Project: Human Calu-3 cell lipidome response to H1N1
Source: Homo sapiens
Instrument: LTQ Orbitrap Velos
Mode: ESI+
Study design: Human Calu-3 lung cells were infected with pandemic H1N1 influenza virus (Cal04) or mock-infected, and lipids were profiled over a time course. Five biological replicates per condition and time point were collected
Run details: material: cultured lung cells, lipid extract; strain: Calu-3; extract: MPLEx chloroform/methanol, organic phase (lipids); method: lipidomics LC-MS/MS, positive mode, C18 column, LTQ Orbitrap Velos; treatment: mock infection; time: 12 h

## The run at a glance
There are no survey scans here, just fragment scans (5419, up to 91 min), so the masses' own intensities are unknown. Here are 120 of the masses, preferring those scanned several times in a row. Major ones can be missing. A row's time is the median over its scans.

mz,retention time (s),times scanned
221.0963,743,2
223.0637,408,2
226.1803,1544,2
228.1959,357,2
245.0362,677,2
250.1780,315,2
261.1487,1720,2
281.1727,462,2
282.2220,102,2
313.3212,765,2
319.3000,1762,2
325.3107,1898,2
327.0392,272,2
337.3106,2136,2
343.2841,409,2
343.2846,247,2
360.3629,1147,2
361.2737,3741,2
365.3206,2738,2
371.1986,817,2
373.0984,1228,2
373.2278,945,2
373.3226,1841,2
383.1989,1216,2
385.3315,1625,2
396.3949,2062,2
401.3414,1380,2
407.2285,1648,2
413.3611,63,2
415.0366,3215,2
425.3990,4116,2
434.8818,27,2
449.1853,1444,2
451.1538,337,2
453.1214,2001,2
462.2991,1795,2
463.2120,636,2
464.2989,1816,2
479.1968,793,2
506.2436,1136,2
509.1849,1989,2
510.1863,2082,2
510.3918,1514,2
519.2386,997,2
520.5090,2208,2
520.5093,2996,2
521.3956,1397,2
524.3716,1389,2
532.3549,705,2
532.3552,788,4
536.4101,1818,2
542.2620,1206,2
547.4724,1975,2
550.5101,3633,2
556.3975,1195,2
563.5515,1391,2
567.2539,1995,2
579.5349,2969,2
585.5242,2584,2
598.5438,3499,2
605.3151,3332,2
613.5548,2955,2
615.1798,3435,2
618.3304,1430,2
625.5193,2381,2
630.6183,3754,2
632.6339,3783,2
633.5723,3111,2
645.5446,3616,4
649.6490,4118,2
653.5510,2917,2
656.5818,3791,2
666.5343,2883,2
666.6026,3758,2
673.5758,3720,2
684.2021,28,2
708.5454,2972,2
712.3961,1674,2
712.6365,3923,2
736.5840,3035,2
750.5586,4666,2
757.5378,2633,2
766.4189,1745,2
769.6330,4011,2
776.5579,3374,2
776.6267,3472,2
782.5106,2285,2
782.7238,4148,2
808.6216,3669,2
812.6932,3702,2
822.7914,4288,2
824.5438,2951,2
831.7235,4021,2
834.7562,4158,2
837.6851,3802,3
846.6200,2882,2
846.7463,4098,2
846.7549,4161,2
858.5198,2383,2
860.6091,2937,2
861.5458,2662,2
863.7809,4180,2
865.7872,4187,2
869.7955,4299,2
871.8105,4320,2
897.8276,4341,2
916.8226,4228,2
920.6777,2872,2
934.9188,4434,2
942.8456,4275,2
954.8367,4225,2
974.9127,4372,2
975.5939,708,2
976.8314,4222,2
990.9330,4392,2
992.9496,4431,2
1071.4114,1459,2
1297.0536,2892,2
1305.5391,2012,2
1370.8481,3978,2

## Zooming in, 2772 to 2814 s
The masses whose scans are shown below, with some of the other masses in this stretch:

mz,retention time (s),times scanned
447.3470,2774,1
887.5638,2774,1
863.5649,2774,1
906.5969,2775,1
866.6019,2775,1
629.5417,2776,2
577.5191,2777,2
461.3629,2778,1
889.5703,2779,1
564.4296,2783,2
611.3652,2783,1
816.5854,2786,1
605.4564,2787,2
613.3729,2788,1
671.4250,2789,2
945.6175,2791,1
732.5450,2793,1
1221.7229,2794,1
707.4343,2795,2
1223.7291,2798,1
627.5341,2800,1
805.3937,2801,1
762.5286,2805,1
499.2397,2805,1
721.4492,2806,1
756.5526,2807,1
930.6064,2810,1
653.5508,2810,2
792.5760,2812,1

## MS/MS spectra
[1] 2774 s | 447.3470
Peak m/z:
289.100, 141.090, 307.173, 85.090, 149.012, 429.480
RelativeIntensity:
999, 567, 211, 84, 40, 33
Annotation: Likely formula C28H46O4 ([M+H]+, ion C28H47O4+). Some main peaks are unassigned, so the spectrum may be mixed.

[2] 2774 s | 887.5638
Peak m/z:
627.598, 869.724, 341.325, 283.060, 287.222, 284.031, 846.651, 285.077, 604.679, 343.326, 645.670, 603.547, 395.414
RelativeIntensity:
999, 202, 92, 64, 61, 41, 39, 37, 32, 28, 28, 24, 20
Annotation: Likely formula C45H85O13P ([M+Na]+, ion C45H85NaO13P+). A better scan would help confirm this.
Assigned peaks: m/z 283.060 C16H11O5+; m/z 287.222 C16H31O4+

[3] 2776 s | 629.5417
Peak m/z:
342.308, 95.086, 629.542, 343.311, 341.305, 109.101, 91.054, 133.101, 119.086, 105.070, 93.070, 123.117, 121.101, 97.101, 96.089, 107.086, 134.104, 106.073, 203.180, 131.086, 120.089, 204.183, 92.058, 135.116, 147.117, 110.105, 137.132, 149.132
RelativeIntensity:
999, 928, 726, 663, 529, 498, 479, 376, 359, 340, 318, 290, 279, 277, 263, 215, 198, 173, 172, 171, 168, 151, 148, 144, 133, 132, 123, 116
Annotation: Ion formula probably C41H71O4+. The selected precursor is its M+2 isotope peak.

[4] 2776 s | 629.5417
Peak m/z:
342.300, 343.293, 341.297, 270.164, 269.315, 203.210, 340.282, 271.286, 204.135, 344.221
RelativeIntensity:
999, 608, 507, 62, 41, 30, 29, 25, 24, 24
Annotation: Ion formula probably C41H71O4+. The selected precursor is its M+2 isotope peak.

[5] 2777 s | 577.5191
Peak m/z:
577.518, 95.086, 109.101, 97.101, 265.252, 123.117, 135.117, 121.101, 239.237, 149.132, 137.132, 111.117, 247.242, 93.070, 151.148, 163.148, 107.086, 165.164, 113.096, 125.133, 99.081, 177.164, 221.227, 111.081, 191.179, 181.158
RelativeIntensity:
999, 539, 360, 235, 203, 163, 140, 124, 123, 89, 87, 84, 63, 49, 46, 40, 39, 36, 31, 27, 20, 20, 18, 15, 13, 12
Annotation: Composition C37H69O4+; not identified further. Class: Glycerolipids.
Assigned peaks: m/z 93.070 C7H9+; m/z 95.086 C7H11+; m/z 97.101 C7H13+; m/z 107.086 C8H11+; m/z 109.101 C8H13+; m/z 111.117 C8H15+; m/z 113.096 C7H13O+; m/z 121.101 C9H13+; m/z 123.117 C9H15+; m/z 125.133 C9H17+; m/z 135.117 C10H15+; m/z 137.132 C10H17+; m/z 149.132 C11H17+; m/z 151.148 C11H19+; m/z 163.148 C12H19+; m/z 165.164 C12H21+; m/z 239.237 C16H31O+; m/z 247.242 C18H31+; m/z 265.252 C18H33O+; m/z 577.518 C37H69O4+ precursor

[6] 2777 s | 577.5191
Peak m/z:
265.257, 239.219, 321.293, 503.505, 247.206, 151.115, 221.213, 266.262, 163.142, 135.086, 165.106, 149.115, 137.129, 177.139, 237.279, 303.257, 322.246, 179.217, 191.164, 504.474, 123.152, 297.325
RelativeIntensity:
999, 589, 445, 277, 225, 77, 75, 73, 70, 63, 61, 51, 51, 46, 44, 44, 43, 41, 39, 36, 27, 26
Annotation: Ion formula probably C37H69O4+. A better scan would help confirm this.

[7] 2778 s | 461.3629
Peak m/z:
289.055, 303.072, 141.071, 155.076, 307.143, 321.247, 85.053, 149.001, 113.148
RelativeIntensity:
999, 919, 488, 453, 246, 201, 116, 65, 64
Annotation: Ion formula probably C29H49O4+. This spectrum alone may not be enough to confirm it. Some main peaks are unassigned, so the spectrum may be mixed.

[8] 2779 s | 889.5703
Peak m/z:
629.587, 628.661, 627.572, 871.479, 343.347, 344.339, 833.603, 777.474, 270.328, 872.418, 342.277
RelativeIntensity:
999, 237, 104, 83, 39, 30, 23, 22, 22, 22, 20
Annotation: Ion formula probably C47H84O13P+. The selected precursor is its M+2 isotope peak.

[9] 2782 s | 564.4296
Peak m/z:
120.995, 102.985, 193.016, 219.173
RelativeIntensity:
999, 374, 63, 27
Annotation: Likely formula C30H58O6S ([M+NH4]+, ion C30H62NO6S+).
Possible structures for C30H58O6S [M+NH4]+ (probability): Propanoic acid, 3,3'-sulfonylbis-, didodecyl ester, CCCCCCCCCCCCOC(=O)CCS(=O)(=O)CCC(=O)OCCCCCCCCCCCC, p=0.46; not listed, p=0.54
Assigned peaks: m/z 102.985 C3H3O2S+; m/z 120.995 C3H5O3S+; m/z 193.016 C6H9O5S+

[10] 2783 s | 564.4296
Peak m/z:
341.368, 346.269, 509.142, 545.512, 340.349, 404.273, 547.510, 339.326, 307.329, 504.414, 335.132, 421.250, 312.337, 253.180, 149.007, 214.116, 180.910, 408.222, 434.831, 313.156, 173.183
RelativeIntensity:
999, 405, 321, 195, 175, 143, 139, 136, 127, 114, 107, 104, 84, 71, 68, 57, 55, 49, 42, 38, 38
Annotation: Composition C30H62NO6S+; not identified further. A better scan would help confirm this.

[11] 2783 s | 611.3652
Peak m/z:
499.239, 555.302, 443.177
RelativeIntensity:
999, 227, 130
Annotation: Ion formula probably C40H52O3P+.
Possible structures for C40H51O3P [M+H]+ (probability): CC(C)(C)c1ccc(OP(Oc2ccc(-c3ccccc3)cc2)Oc2ccc(C(C)(C)C)cc2C(C)(C)C)c(C(C)(C)C)c1 (in silico), p=0.10; not listed, p=0.90
Assigned peaks: m/z 443.177 C28H28O3P+ (loss of C12H24); m/z 499.239 C32H36O3P+ (loss of C8H16); m/z 555.302 C36H44O3P+ (loss of C4H8)

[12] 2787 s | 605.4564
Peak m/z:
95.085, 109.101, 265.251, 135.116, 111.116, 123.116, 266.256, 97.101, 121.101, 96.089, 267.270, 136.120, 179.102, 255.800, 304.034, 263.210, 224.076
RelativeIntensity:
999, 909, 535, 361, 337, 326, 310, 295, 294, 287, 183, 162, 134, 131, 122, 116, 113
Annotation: Ion formula probably C32H65N2O6S+. This ion alone may not settle the call.
Assigned peaks: m/z 95.085 C7H11+; m/z 97.101 C7H13+; m/z 109.101 C8H13+; m/z 111.116 C8H15+; m/z 121.101 C9H13+; m/z 123.116 C9H15+; m/z 135.116 C10H15+; m/z 179.102 C6H15N2O4+; m/z 265.251 C18H33O+; m/z 267.270 C18H35O+

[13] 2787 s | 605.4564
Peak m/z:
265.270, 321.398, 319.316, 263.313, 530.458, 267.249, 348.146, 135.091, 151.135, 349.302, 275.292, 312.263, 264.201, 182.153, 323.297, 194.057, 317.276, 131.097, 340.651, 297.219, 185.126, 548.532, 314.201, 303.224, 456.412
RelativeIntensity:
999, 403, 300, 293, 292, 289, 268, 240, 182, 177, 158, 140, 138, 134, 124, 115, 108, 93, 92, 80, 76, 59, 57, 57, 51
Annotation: Ion formula probably C32H65N2O6S+. This ion alone may not settle the call.

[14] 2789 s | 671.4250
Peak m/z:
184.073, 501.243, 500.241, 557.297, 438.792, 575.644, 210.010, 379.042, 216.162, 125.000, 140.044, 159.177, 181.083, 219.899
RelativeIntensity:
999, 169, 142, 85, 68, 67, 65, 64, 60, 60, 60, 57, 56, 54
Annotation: Ranked ion formulas (unconfirmed): C36H60N2NaO8+, score 0.08. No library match.

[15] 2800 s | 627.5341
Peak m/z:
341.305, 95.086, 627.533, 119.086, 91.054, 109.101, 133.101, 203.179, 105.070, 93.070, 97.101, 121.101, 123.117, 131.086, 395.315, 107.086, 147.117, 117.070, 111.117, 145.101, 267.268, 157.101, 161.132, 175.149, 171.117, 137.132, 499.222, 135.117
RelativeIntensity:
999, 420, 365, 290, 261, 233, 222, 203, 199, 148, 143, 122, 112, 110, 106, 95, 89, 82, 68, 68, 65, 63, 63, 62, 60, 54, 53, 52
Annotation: Ion formula probably C41H71O4+.
Assigned peaks: m/z 91.054 C7H7+; m/z 93.070 C7H9+; m/z 95.086 C7H11+; m/z 97.101 C7H13+; m/z 105.070 C8H9+; m/z 107.086 C8H11+; m/z 109.101 C8H13+; m/z 111.117 C8H15+; m/z 117.070 C9H9+; m/z 119.086 C9H11+; m/z 121.101 C9H13+; m/z 123.117 C9H15+; m/z 131.086 C10H11+; m/z 133.101 C10H13+; m/z 135.117 C10H15+; m/z 137.132 C10H17+; m/z 145.101 C11H13+; m/z 147.117 C11H15+; m/z 157.101 C12H13+; m/z 161.132 C12H17+; m/z 171.117 C13H15+; m/z 175.149 C13H19+; m/z 203.179 C15H23+; m/z 267.268 C18H35O+; m/z 341.305 C21H41O3+; m/z 395.315 C24H43O4+; m/z 627.533 C41H71O4+ precursor

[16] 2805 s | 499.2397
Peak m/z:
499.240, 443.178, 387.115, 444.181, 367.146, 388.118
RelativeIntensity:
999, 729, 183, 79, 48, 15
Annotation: Ion formula probably C32H36O3P+.
Assigned peaks: m/z 387.115 C24H20O3P+ (loss of C8H16); m/z 443.178 C28H28O3P+ (loss of C4H8); m/z 499.240 C32H36O3P+ precursor

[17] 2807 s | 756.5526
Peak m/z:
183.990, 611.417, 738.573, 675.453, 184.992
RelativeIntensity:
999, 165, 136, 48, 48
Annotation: Ion formula probably C42H79NO8P+. A better scan would help confirm this. Some main peaks are unassigned, so the spectrum may be mixed.

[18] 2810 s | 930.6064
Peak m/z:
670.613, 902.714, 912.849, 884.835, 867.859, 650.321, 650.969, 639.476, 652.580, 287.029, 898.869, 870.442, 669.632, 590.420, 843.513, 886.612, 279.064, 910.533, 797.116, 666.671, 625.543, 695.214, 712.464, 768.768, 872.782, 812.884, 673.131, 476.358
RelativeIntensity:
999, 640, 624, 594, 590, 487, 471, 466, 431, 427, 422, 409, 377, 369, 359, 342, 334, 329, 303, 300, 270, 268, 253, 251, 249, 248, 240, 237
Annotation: Ion formula probably C49H89NO13P+.

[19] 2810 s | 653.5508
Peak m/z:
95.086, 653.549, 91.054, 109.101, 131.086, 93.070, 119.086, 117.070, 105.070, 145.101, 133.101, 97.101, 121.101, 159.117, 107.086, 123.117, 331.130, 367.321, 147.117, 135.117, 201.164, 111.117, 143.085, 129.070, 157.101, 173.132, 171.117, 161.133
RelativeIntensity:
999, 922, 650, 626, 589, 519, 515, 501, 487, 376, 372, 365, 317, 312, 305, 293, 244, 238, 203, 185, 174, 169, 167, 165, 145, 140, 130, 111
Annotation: Composition C43H73O4+; not identified further.
Assigned peaks: m/z 91.054 C7H7+; m/z 93.070 C7H9+; m/z 95.086 C7H11+; m/z 97.101 C7H13+; m/z 105.070 C8H9+; m/z 107.086 C8H11+; m/z 109.101 C8H13+; m/z 111.117 C8H15+; m/z 117.070 C9H9+; m/z 119.086 C9H11+; m/z 121.101 C9H13+; m/z 123.117 C9H15+; m/z 129.070 C10H9+; m/z 131.086 C10H11+; m/z 133.101 C10H13+; m/z 135.117 C10H15+; m/z 143.085 C11H11+; m/z 145.101 C11H13+; m/z 147.117 C11H15+; m/z 157.101 C12H13+; m/z 159.117 C12H15+; m/z 161.133 C12H17+; m/z 171.117 C13H15+; m/z 173.132 C13H17+; m/z 201.164 C15H21+; m/z 367.321 C23H43O3+; m/z 653.549 C43H73O4+ precursor

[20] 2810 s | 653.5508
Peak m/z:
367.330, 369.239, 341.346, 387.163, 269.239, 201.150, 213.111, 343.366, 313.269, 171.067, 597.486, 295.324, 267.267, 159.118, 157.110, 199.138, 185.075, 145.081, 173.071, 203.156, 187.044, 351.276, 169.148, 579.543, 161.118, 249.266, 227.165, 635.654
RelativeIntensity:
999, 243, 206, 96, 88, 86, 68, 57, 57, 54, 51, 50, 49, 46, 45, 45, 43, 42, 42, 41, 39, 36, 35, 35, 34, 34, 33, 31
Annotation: Composition C43H73O4+; not identified further. A better scan would help confirm this. Some main peaks are unassigned, so the spectrum may be mixed.

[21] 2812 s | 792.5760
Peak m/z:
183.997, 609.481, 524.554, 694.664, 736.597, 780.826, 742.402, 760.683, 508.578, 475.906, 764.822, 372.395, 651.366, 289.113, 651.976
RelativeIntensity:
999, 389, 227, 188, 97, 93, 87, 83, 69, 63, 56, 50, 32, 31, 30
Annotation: Ion formula probably C42H83NO10P+. Some main peaks are unassigned, so the spectrum may be mixed.

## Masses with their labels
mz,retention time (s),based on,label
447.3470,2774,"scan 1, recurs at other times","probably C28H46O4 [M+H]+ (the spectrum may be mixed) (perhaps background, or a peak's tail)"
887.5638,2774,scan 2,probably C45H85O13P [M+Na]+
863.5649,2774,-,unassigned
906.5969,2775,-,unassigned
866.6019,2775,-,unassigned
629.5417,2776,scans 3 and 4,perhaps an isotope peak of C41H71O4+
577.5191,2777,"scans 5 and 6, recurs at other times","C37H69O4+ (perhaps background, or a peak's tail)"
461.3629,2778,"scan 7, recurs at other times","tentatively C29H49O4+ (the spectrum may be mixed) (perhaps background, or a peak's tail)"
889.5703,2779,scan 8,perhaps an isotope peak of C47H84O13P+
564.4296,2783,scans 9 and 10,probably C30H58O6S [M+NH4]+
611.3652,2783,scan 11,tentatively C40H52O3P+
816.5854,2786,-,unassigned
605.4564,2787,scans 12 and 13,tentatively C32H65N2O6S+
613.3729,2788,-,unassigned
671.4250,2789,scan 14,unassigned
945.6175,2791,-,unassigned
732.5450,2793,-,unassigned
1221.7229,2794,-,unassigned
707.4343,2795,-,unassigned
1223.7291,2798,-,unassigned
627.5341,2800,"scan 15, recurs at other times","tentatively C41H71O4+ (perhaps background, or a peak's tail)"
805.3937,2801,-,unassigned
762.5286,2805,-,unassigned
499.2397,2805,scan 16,tentatively C32H36O3P+
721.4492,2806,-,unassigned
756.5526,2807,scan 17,tentatively C42H79NO8P+ (the spectrum may be mixed)
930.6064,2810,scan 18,tentatively C49H89NO13P+
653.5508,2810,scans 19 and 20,C43H73O4+
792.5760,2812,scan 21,tentatively C42H83NO10P+ (the spectrum may be mixed)